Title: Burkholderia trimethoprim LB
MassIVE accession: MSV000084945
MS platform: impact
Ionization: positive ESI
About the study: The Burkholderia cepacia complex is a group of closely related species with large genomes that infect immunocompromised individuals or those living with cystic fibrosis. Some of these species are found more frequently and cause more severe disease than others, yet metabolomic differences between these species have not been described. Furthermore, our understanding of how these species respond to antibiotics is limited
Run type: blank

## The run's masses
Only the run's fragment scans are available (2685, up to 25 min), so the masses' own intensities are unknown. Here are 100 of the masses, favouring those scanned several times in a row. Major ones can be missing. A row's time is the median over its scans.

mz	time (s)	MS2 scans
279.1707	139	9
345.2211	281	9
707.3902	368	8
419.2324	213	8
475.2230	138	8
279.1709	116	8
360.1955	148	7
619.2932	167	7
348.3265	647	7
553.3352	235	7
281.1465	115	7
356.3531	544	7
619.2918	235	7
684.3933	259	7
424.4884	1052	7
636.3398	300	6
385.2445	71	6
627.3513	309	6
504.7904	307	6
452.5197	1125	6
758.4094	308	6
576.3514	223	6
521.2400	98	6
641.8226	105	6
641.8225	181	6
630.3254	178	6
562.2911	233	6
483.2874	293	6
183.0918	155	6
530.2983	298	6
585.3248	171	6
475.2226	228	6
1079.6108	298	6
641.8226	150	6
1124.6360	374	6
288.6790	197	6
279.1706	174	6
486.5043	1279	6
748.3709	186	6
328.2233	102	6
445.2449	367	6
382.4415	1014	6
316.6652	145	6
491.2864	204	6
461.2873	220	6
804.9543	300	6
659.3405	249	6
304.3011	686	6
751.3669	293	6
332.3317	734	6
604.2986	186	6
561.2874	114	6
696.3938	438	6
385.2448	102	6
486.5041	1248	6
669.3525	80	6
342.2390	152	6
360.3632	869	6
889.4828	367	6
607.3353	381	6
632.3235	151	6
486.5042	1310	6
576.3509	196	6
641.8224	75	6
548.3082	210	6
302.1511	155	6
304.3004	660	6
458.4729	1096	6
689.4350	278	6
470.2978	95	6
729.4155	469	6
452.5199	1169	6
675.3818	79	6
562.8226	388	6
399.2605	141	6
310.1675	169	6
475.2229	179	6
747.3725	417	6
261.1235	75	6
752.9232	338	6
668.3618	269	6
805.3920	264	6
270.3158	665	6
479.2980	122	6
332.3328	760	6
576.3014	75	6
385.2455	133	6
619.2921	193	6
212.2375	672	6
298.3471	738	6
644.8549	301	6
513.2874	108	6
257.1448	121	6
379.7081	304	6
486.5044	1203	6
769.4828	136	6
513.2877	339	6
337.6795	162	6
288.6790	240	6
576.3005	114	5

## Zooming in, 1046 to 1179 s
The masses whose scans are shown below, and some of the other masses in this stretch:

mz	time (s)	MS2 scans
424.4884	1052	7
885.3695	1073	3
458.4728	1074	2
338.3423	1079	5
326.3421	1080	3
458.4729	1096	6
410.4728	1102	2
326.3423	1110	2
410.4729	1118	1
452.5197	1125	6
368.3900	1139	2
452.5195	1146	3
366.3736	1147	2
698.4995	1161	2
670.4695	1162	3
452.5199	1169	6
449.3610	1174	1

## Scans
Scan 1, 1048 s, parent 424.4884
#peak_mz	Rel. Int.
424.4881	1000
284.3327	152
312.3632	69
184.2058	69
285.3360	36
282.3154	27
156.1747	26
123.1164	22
Ion C29H62N+, likely [M]+ of C29H62N; structure open.

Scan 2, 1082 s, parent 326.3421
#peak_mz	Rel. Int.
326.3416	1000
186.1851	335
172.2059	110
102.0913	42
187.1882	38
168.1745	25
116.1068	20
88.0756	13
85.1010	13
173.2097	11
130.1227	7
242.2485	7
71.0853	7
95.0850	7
Ion C21H44NO+, likely [M+H]+ of C21H43NO; structure open. Confidence 0.94. Likely class: Fatty Acyls.
Annotated peaks:
  102.0913: C5H12NO+
  116.1068: C6H14NO+
  168.1745: C11H22N+
  172.2059: C11H26N+
  186.1851: C11H24NO+
  326.3416: C21H44NO+ precursor
Possible structures for C21H43NO [M+H]+ (probability):
  49% N-decyl-N-methyldecanamide, CCCCCCCCCCN(C)C(=O)CCCCCCCCC
  19% N-decylundecanamide, CCCCCCCCCCNC(=O)CCCCCCCCCC
  32% other

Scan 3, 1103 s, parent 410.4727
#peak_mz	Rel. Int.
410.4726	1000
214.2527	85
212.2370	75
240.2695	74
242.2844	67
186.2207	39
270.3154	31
The ion is C28H60N+. Confidence 1.00. Likely class: Organonitrogen compounds.
Annotated peaks:
  186.2207: C12H28N+
  212.2370: C14H30N+
  214.2527: C14H32N+
  240.2695: C16H34N+
  242.2844: C16H36N+
  270.3154: C18H40N+
  410.4726: C28H60N+ precursor

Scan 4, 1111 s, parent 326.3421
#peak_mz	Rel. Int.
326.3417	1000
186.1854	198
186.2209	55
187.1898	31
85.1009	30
The ion is C21H44NO+. Confidence 0.99.
Annotated peaks:
  85.1009: C6H13+
  186.1854: C11H24NO+
  186.2209: C12H28N+
  326.3417: C21H44NO+ precursor
Possible structures for C21H43NO [M+H]+ (probability):
  11% N-decylundecanamide, CCCCCCCCCCNC(=O)CCCCCCCCCC
  5% 2-butyl-2-methyl-N-(5-methylnonan-5-yl)hexanamide, CCCCC(C)(CCCC)NC(=O)C(C)(CCCC)CCCC
  84% other

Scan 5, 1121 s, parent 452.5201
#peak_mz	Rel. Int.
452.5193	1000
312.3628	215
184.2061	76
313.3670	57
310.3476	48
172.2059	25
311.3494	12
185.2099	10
Tentatively tris-decyl(methyl)azanium, CCCCCCCCCC[N+](C)(CCCCCCCCCC)CCCCCCCCCC or a related isomer (C31H66N, [M]+). Confidence 0.51.
Annotated peaks:
  172.2059: C11H26N+
  184.2061: C12H26N+
  310.3476: C21H44N+
  312.3628: C21H46N+
  452.5193: C31H66N+ precursor
Possible structures for C31H66N [M]+ (probability):
  38% tris-decyl(methyl)azanium, CCCCCCCCCC[N+](C)(CCCCCCCCCC)CCCCCCCCCC
  62% other

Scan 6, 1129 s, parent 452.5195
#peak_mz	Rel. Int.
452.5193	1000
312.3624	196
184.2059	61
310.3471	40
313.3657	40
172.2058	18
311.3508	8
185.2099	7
Tentatively tris-decyl(methyl)azanium, CCCCCCCCCC[N+](C)(CCCCCCCCCC)CCCCCCCCCC or a related isomer (C31H66N, [M]+). Confidence 0.59. Likely class: Organonitrogen compounds.
Annotated peaks:
  172.2058: C11H26N+
  184.2059: C12H26N+
  310.3471: C21H44N+
  312.3624: C21H46N+
  452.5193: C31H66N+ precursor

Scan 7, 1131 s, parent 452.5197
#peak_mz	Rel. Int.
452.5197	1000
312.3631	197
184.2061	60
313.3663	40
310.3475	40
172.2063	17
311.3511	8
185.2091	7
Tentatively tris-decyl(methyl)azanium, CCCCCCCCCC[N+](C)(CCCCCCCCCC)CCCCCCCCCC or a related isomer (C31H66N, [M]+). Confidence 0.59. Likely class: Organonitrogen compounds.
Annotated peaks:
  172.2063: C11H26N+
  184.2061: C12H26N+
  310.3475: C21H44N+
  312.3631: C21H46N+
  452.5197: C31H66N+ precursor

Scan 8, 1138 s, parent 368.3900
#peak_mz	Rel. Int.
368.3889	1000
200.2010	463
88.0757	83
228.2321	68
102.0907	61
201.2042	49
Likely N-dodecyldodecanamide, CCCCCCCCCCCCNC(=O)CCCCCCCCCCC or a close isomer (C24H49NO, [M+H]+). Confidence 0.72. Likely class: Fatty Acyls.
Annotated peaks:
  88.0757: C4H10NO+
  102.0907: C5H12NO+
  200.2010: C12H26NO+
  228.2321: C14H30NO+
  368.3889: C24H50NO+ precursor

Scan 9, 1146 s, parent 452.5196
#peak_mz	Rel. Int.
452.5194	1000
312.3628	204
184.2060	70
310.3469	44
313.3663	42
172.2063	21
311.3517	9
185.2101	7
Tentatively tris-decyl(methyl)azanium, CCCCCCCCCC[N+](C)(CCCCCCCCCC)CCCCCCCCCC or a related isomer (C31H66N, [M]+). Confidence 0.59. Likely class: Organonitrogen compounds.
Annotated peaks:
  172.2063: C11H26N+
  184.2060: C12H26N+
  310.3469: C21H44N+
  312.3628: C21H46N+
  452.5194: C31H66N+ precursor

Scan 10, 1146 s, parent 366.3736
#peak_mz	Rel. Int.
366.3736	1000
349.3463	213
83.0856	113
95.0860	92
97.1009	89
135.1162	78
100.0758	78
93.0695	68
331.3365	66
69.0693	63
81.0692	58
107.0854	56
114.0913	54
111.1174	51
A weak lead: FA 24:1 amide, C24H47NO, [M+H]+. Confidence 0.56.
Annotated peaks:
  69.0693: C5H9+
  81.0692: C6H9+
  83.0856: C6H11+
  93.0695: C7H9+
  95.0860: C7H11+
  97.1009: C7H13+
  100.0758: C5H10NO+
  107.0854: C8H11+
  111.1174: C8H15+
  114.0913: C6H12NO+
  135.1162: C10H15+
  331.3365: C24H43+
  349.3463: C24H45O+
  366.3736: C24H48NO+ precursor

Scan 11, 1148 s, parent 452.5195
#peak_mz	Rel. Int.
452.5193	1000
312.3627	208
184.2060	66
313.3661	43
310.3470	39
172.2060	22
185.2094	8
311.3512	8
Tentatively tris-decyl(methyl)azanium, CCCCCCCCCC[N+](C)(CCCCCCCCCC)CCCCCCCCCC or a related isomer (C31H66N, [M]+). Confidence 0.59. Likely class: Organonitrogen compounds.
Annotated peaks:
  172.2060: C11H26N+
  184.2060: C12H26N+
  310.3470: C21H44N+
  312.3627: C21H46N+
  452.5193: C31H66N+ precursor

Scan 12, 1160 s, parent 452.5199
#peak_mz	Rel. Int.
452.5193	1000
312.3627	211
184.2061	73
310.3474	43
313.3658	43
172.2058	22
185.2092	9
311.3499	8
Tentatively tris-decyl(methyl)azanium, CCCCCCCCCC[N+](C)(CCCCCCCCCC)CCCCCCCCCC or a related isomer (C31H66N, [M]+). Confidence 0.59. Likely class: Organonitrogen compounds.
Annotated peaks:
  172.2058: C11H26N+
  184.2061: C12H26N+
  310.3474: C21H44N+
  312.3627: C21H46N+
  452.5193: C31H66N+ precursor

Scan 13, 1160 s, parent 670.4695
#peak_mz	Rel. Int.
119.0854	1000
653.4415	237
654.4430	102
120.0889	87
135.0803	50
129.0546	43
Ion formula probably C40H64NO7+. Confidence 0.77.
Annotated peaks:
  119.0854: C9H11+
  129.0546: C6H9O3+
  135.0803: C9H11O+
  653.4415: C40H61O7+

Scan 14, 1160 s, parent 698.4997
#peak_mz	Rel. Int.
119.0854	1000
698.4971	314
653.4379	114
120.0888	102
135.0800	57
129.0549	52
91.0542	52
Ion formula probably C42H68NO7+. This scan alone may not settle the call. Confidence 0.71.
Annotated peaks:
  91.0542: C7H7+
  119.0854: C9H11+
  129.0549: C6H9O3+
  135.0800: C9H11O+
  698.4971: C42H68NO7+ precursor
Possible structures for C42H64O7 [M+NH4]+ (probability):
  21% CCCCCCCCCCCCCCCCCC(=O)OCC(O)C1OC(c2ccc(C)c(C)c2)OC2COC(c3ccc(C)c(C)c3)OC21
  79% other

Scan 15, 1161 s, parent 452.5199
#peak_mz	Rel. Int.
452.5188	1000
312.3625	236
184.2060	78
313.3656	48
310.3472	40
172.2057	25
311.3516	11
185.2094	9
Tentatively tris-decyl(methyl)azanium, CCCCCCCCCC[N+](C)(CCCCCCCCCC)CCCCCCCCCC or a related isomer (C31H66N, [M]+). Confidence 0.59. Likely class: Organonitrogen compounds.
Annotated peaks:
  172.2057: C11H26N+
  184.2060: C12H26N+
  310.3472: C21H44N+
  312.3625: C21H46N+
  452.5188: C31H66N+ precursor

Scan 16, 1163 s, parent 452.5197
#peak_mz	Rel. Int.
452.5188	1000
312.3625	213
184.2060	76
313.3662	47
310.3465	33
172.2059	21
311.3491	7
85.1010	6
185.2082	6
Tentatively tris-decyl(methyl)azanium, CCCCCCCCCC[N+](C)(CCCCCCCCCC)CCCCCCCCCC or a related isomer (C31H66N, [M]+). Confidence 0.59. Likely class: Organonitrogen compounds.
Annotated peaks:
  172.2059: C11H26N+
  184.2060: C12H26N+
  310.3465: C21H44N+
  312.3625: C21H46N+
  452.5188: C31H66N+ precursor

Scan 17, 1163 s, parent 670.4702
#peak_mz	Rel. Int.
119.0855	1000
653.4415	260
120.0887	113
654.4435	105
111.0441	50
Ion formula probably C40H64NO7+. Confidence 0.77.
Annotated peaks:
  111.0441: C6H7O2+
  119.0855: C9H11+
  653.4415: C40H61O7+

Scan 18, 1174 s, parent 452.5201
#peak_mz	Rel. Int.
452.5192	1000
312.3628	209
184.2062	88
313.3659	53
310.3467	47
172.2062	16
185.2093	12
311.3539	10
Tentatively tris-decyl(methyl)azanium, CCCCCCCCCC[N+](C)(CCCCCCCCCC)CCCCCCCCCC or a related isomer (C31H66N, [M]+). Confidence 0.59. Likely class: Organonitrogen compounds.
Annotated peaks:
  172.2062: C11H26N+
  184.2062: C12H26N+
  310.3467: C21H44N+
  312.3628: C21H46N+
  452.5192: C31H66N+ precursor

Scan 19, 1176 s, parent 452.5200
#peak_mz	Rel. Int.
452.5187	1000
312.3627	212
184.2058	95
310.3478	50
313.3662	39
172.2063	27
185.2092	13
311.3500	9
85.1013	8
Tentatively tris-decyl(methyl)azanium, CCCCCCCCCC[N+](C)(CCCCCCCCCC)CCCCCCCCCC or a related isomer (C31H66N, [M]+). Confidence 0.59. Likely class: Organonitrogen compounds.
Annotated peaks:
  172.2063: C11H26N+
  184.2058: C12H26N+
  310.3478: C21H44N+
  312.3627: C21H46N+
  452.5187: C31H66N+ precursor

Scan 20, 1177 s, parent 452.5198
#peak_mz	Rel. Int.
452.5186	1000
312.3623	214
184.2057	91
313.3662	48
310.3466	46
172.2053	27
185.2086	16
Tentatively tris-decyl(methyl)azanium, CCCCCCCCCC[N+](C)(CCCCCCCCCC)CCCCCCCCCC or a related isomer (C31H66N, [M]+). Confidence 0.59. Likely class: Organonitrogen compounds.
Annotated peaks:
  172.2053: C11H26N+
  184.2057: C12H26N+
  310.3466: C21H44N+
  312.3623: C21H46N+
  452.5186: C31H66N+ precursor

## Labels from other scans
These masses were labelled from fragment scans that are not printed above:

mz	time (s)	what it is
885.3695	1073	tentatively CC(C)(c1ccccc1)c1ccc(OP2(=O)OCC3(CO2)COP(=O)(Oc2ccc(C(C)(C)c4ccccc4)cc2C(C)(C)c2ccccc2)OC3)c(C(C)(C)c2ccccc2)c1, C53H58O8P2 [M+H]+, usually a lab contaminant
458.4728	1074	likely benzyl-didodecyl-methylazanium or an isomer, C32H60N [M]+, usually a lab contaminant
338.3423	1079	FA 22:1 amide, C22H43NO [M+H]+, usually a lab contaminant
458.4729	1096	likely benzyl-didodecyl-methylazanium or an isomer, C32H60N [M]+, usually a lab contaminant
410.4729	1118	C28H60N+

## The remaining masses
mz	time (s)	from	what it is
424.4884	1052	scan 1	probably C29H62N [M]+
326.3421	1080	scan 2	probably C21H43NO [M+H]+
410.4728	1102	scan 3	C28H60N+
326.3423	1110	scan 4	C21H44NO+
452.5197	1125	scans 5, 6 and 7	tentatively tris-decyl(methyl)azanium or an isomer, C31H66N [M]+, usually a lab contaminant
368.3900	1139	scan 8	likely N-dodecyldodecanamide or an isomer, C24H49NO [M+H]+, usually a lab contaminant
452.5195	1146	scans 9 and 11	tentatively tris-decyl(methyl)azanium or an isomer, C31H66N [M]+, usually a lab contaminant
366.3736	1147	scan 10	tentatively FA 24:1 amide, C24H47NO [M+H]+, usually a lab contaminant
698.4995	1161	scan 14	tentatively C42H68NO7+
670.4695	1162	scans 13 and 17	tentatively C40H64NO7+
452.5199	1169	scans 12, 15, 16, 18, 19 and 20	tentatively tris-decyl(methyl)azanium or an isomer, C31H66N [M]+, usually a lab contaminant
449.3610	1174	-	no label